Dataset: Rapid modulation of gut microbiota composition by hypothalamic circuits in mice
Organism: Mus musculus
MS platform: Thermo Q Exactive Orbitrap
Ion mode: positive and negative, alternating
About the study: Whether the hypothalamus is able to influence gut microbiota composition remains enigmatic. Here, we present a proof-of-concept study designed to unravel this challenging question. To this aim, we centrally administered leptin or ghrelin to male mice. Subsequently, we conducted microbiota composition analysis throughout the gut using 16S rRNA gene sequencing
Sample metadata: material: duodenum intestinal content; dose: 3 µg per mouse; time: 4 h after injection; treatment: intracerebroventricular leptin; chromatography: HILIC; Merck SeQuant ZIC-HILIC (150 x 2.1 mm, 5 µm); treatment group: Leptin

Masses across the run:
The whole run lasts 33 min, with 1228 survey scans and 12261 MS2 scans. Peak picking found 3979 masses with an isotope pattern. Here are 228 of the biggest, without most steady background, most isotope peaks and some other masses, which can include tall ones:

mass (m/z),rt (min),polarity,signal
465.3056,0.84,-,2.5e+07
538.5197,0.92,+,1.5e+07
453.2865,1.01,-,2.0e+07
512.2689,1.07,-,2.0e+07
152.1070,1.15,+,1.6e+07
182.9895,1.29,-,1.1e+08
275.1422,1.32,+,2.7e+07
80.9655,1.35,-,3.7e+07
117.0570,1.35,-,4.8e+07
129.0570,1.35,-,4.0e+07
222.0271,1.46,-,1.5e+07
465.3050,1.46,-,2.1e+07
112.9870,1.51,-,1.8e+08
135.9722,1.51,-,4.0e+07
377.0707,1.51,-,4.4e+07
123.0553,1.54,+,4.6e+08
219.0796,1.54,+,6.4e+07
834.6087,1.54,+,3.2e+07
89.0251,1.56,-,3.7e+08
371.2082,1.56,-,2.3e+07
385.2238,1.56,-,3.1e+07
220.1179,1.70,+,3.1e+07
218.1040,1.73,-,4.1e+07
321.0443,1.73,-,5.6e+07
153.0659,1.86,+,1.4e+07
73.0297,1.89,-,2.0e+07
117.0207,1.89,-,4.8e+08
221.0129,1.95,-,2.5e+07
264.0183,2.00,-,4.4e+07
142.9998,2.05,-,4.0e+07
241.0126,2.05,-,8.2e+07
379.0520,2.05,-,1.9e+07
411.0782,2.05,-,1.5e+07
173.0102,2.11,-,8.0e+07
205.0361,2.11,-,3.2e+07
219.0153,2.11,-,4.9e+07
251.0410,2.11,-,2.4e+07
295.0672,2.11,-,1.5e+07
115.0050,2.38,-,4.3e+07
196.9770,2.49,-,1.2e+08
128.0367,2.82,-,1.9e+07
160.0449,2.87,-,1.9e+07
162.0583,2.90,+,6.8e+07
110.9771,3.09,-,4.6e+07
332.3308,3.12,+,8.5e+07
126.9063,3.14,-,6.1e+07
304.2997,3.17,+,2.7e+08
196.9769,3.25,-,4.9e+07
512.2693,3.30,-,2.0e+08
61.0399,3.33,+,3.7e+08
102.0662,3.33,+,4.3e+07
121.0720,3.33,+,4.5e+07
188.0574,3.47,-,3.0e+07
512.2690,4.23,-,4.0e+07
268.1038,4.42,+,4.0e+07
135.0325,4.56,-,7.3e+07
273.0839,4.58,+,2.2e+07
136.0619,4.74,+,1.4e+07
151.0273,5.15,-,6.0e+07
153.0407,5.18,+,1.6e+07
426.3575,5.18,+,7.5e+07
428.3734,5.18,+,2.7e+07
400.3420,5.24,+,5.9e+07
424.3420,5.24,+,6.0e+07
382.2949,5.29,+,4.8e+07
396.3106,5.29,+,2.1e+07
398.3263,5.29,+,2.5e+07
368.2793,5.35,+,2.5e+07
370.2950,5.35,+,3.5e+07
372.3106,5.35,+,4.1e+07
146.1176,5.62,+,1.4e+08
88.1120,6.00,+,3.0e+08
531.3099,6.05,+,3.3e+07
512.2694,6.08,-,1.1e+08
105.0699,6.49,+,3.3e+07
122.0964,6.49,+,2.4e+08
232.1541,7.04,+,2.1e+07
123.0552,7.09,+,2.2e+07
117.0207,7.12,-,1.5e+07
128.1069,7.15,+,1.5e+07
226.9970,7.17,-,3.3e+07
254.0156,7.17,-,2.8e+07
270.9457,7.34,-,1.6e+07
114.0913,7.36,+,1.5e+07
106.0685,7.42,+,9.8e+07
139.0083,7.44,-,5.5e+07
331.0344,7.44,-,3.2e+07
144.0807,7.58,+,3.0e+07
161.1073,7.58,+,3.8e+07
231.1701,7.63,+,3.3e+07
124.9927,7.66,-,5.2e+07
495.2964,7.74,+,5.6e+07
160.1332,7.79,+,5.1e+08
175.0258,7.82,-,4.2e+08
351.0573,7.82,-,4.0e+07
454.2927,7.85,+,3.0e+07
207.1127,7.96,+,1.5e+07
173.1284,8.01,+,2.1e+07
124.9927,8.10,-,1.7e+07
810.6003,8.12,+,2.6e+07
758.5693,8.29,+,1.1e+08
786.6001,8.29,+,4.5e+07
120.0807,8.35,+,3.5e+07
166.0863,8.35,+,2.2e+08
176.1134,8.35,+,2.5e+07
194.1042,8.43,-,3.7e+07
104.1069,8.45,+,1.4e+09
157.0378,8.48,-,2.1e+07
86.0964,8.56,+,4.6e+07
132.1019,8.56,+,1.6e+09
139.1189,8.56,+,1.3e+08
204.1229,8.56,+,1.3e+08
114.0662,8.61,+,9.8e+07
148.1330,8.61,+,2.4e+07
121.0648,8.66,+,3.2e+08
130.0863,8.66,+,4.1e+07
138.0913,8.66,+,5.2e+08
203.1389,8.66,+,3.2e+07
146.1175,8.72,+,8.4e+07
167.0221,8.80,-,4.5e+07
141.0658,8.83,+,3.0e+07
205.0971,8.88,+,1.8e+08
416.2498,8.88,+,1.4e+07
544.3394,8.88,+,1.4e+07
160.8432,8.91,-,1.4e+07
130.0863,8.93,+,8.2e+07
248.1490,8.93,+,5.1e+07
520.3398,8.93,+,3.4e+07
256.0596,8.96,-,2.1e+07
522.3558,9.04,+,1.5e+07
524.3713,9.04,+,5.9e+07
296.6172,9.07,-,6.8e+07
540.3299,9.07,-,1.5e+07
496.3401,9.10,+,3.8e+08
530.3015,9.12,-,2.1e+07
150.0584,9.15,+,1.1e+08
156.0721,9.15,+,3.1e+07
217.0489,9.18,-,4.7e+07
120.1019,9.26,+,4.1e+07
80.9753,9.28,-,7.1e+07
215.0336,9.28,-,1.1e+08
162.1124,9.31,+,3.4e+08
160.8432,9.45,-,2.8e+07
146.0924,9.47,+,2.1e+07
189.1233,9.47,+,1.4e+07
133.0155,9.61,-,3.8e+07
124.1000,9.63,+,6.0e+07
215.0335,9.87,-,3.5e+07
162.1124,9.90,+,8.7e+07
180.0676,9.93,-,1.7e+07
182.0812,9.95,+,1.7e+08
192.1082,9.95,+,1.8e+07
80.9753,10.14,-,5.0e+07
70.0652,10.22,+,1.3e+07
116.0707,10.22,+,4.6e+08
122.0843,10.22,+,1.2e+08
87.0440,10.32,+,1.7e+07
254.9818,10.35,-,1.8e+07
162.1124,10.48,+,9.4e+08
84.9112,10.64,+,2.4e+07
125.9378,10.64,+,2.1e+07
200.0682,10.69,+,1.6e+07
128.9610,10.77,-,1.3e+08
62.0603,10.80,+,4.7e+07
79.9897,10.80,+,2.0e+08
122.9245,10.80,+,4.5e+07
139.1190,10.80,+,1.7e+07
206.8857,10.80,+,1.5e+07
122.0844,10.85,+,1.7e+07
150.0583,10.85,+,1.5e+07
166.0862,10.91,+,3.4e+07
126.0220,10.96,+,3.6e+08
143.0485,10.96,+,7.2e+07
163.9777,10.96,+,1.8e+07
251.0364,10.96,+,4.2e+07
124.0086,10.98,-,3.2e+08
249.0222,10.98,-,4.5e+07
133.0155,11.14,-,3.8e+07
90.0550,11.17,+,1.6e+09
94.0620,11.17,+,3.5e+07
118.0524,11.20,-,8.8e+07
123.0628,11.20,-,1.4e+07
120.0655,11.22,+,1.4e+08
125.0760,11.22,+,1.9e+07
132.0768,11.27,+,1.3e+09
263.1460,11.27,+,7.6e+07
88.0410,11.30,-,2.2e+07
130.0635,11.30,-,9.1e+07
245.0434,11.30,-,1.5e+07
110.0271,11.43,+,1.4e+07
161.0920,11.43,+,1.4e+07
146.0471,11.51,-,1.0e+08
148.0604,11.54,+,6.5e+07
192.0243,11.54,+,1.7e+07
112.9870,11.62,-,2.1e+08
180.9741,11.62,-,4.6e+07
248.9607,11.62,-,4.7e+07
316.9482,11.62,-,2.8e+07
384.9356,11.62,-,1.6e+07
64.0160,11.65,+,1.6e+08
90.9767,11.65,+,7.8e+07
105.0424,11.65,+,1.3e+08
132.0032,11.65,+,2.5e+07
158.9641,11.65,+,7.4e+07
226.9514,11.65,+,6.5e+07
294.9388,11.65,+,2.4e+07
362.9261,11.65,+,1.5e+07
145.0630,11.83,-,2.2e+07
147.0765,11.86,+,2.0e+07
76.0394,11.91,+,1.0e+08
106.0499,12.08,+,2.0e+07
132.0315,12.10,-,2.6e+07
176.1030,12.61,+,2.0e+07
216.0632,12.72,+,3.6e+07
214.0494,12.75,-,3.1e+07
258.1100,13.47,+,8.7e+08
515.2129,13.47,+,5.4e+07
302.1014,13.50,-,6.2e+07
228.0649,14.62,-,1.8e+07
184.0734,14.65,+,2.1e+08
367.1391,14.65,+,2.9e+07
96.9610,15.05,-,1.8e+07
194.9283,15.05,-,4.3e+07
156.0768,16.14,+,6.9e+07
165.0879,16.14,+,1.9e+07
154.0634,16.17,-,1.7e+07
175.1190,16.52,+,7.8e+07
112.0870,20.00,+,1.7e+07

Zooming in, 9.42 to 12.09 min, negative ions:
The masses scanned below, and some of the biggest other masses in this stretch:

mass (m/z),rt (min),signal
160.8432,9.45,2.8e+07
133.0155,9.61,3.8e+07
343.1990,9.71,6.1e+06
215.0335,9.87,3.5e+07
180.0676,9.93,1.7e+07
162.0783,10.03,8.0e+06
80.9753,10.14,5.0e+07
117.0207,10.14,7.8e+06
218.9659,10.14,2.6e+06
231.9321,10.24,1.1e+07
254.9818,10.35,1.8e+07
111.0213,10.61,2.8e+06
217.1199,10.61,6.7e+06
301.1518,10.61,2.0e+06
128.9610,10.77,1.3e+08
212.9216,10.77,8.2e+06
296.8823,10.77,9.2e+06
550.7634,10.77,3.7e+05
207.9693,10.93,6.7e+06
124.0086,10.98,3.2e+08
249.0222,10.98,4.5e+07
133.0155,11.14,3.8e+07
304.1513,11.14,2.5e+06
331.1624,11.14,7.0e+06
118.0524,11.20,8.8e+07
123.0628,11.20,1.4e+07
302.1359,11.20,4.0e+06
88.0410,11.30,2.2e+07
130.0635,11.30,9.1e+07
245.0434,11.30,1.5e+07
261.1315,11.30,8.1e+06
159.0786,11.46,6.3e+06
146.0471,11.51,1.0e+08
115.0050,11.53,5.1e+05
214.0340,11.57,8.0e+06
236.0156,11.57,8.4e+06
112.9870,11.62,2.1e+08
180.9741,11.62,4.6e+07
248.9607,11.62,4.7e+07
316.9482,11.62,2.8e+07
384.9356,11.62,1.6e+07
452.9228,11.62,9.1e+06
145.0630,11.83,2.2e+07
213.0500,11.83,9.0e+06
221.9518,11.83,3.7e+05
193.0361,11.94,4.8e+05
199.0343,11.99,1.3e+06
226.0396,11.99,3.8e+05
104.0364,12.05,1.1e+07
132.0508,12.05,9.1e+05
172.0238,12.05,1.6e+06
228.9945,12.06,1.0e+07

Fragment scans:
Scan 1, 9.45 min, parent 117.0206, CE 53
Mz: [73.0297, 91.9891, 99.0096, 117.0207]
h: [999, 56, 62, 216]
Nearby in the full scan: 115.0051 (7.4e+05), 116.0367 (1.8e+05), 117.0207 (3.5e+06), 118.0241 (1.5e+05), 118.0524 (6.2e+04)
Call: Tentative composition C5HN4-. This ion alone may not settle the call.

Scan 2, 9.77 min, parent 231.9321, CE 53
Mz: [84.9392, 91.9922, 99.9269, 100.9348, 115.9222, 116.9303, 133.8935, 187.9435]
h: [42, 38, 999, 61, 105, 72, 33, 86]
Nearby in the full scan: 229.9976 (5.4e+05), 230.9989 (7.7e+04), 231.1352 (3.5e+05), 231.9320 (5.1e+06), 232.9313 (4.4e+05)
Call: Likely inorganic or metal-containing ion.

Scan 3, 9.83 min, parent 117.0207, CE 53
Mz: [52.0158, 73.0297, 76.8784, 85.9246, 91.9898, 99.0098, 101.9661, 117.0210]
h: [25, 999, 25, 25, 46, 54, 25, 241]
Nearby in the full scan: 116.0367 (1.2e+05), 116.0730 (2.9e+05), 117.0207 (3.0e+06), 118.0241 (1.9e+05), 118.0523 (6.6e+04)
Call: Tentative composition C5HN4-. This ion alone may not settle the call.

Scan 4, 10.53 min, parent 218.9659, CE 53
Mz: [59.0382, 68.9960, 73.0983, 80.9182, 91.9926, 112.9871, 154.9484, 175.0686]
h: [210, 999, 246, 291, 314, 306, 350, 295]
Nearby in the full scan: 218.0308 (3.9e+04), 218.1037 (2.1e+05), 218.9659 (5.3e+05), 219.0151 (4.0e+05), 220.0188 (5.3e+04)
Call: Tentative composition C3H2ClF6O2-. This scan alone may not settle the call. Much of the strong signal is not assigned to this ion.

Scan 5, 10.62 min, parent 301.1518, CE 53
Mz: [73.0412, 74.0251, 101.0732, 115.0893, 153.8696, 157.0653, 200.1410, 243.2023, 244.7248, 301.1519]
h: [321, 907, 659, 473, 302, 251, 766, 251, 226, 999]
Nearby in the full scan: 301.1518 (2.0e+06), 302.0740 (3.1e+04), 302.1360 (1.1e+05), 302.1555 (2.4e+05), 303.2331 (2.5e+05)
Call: Fragments with one fitting formula: 74.0251 C2H4NO2-, 73.0412 C2H5N2O-.

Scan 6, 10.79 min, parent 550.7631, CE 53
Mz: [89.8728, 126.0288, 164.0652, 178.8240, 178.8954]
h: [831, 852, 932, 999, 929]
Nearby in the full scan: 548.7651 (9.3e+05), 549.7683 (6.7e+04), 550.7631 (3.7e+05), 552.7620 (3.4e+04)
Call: Likely inorganic or metal-containing ion.

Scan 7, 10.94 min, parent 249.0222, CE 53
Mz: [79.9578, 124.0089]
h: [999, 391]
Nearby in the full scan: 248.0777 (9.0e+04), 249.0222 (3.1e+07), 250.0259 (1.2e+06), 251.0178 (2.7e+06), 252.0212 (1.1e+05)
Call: Composition C4H13N2O6S2-; not identified further. Likely class: Organic sulfonic acids and derivatives.

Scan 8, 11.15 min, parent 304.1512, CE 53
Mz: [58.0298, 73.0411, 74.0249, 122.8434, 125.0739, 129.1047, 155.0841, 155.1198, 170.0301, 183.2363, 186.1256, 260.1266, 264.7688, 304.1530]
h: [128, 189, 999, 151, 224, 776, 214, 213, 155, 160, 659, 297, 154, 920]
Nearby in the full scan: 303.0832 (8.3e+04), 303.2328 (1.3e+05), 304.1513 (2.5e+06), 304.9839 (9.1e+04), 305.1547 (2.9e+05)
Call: Likely formula C12H23N3O6 ([M-H]-, ion C12H22N3O6-).
Assigned peaks: 304.1530 C12H22N3O6- precursor; 186.1256 C8H16N3O2-; 155.1198 C8H15N2O-; 74.0249 C2H4NO2-; 73.0411 C2H5N2O-; 58.0298 C2H4NO-
Chance of each structure for C12H23N3O6 [M-H]-: Ser-Val-Thr, CC(C)C(NC(=O)C(N)CO)C(=O)NC(C(=O)O)C(C)O 0.25; Thr-Val-Ser, CC(C)C(NC(=O)C(N)C(C)O)C(=O)NC(CO)C(=O)O 0.05; something else 0.70

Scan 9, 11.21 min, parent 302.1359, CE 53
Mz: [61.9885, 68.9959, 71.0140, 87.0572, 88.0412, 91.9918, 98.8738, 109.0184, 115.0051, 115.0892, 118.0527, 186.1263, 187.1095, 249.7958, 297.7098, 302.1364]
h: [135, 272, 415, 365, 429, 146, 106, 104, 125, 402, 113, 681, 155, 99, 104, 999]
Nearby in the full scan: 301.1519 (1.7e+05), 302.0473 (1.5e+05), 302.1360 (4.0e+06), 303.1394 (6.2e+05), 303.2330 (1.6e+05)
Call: Composition C12H20N3O6-; not identified further.
Assigned peaks: 302.1364 C12H20N3O6- precursor; 187.1095 C8H15N2O3-; 88.0412 C3H6NO2-; 87.0572 C3H7N2O-; 71.0140 C3H3O2-

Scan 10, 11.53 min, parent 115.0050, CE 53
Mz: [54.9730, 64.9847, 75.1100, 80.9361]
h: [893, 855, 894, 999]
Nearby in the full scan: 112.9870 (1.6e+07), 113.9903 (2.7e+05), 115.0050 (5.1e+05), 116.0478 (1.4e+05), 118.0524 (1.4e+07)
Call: Likely inorganic or metal-containing ion.

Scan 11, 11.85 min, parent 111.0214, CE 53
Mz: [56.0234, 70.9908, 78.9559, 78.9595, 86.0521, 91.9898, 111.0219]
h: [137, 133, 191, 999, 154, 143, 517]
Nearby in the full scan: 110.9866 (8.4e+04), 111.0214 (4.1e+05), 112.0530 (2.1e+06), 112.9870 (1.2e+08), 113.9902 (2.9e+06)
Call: Likely inorganic or metal-containing ion. This scan alone may not settle the call.

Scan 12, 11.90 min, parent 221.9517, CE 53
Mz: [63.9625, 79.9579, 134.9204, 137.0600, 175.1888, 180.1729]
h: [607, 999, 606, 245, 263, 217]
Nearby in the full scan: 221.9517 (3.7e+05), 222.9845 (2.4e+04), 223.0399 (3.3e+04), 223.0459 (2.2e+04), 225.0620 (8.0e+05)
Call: Likely inorganic or metal-containing ion.

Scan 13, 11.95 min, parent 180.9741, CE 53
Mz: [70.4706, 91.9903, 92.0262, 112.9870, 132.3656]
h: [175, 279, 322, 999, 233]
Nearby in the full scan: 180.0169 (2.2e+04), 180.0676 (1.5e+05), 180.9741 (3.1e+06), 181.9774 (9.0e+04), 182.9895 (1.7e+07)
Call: Likely inorganic or metal-containing ion. This scan alone may not settle the call.

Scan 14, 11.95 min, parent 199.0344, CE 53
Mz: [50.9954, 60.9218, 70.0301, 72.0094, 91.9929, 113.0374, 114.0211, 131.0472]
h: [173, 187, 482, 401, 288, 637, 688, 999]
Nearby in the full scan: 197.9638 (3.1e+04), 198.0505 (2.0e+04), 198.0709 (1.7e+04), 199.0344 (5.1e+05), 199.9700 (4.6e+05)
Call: Fragments with one fitting formula: 72.0094 C2H2NO2-, 70.0301 C3H4NO-.

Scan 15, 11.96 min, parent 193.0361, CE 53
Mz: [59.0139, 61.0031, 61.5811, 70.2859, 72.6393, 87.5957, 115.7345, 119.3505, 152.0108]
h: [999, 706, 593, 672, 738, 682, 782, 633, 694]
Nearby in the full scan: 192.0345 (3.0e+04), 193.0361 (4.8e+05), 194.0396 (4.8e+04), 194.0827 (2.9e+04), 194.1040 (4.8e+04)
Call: Tentative composition C6H9O7-. This scan alone may not settle the call. Much of the strong signal is not assigned to this ion.

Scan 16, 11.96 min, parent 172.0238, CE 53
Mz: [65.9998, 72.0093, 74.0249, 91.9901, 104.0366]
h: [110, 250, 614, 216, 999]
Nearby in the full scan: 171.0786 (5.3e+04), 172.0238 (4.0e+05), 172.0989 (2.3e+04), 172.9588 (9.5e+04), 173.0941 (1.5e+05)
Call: Fragments with one fitting formula: 74.0249 C2H4NO2-, 72.0093 C2H2NO2-.

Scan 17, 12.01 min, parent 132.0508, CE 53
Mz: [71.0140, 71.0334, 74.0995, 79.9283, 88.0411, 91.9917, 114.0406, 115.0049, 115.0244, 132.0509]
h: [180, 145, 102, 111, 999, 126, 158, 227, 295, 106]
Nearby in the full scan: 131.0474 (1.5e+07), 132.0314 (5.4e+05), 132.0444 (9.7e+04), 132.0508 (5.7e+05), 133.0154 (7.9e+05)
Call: No confident match or formula. The spectrum may be mixed.

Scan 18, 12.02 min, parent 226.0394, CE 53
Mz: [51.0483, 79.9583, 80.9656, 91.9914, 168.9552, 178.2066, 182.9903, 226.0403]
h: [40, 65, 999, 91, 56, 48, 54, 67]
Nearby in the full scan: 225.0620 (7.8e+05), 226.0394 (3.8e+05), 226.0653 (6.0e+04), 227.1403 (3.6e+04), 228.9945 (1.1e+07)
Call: Tentative formulas, best first: C6H12NO6S- 0.15.

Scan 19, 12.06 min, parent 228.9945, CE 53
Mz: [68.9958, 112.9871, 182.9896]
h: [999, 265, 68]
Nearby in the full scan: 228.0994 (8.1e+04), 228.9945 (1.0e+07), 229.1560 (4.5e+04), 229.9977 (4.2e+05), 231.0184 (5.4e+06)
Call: Tentative composition C4H3F6O4-.
Assigned peaks: 182.9896 C3HF6O2- (loss of CH2O2); 68.9958 CF3-

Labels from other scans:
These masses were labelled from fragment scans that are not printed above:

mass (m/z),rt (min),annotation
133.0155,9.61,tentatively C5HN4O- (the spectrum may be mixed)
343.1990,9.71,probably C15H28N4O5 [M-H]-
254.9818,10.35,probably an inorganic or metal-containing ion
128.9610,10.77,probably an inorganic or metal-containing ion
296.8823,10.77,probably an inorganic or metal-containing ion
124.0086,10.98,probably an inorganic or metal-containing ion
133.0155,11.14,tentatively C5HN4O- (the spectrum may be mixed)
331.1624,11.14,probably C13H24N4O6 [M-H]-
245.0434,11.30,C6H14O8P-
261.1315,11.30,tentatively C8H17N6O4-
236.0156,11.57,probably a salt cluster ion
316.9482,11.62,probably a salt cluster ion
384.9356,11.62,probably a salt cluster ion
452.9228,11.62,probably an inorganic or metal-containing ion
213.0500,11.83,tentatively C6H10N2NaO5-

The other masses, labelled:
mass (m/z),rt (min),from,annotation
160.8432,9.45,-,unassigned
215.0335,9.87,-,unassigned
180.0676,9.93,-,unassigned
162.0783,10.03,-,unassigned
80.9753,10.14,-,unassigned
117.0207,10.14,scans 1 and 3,tentatively C5HN4-
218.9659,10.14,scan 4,tentatively C3H2ClF6O2- (the spectrum may be mixed)
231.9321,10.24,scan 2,probably an inorganic or metal-containing ion
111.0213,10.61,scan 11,probably an inorganic or metal-containing ion
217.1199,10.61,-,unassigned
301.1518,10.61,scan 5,unassigned
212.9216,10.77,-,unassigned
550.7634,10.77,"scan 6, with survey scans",probably an isotope peak of 548.7651
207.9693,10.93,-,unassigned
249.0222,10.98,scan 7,C4H13N2O6S2-
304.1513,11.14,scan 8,probably C12H23N3O6 [M-H]-
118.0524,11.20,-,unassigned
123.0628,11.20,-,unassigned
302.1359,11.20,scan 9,C12H20N3O6-
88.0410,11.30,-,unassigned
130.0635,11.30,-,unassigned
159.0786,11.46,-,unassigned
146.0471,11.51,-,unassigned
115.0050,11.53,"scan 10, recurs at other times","probably an inorganic or metal-containing ion (perhaps background, or a peak's tail)"
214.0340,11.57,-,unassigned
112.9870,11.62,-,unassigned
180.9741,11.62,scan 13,probably an inorganic or metal-containing ion
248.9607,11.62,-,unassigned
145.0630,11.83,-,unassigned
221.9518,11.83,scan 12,probably an inorganic or metal-containing ion
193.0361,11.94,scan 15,tentatively C6H9O7- (the spectrum may be mixed)
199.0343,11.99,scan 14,unassigned
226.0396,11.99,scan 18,unassigned
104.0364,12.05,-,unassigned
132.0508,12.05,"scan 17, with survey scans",probably an isotope peak of 131.0475
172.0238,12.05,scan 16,unassigned
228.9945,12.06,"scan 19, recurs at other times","tentatively C4H3F6O4- (perhaps background, or a peak's tail)"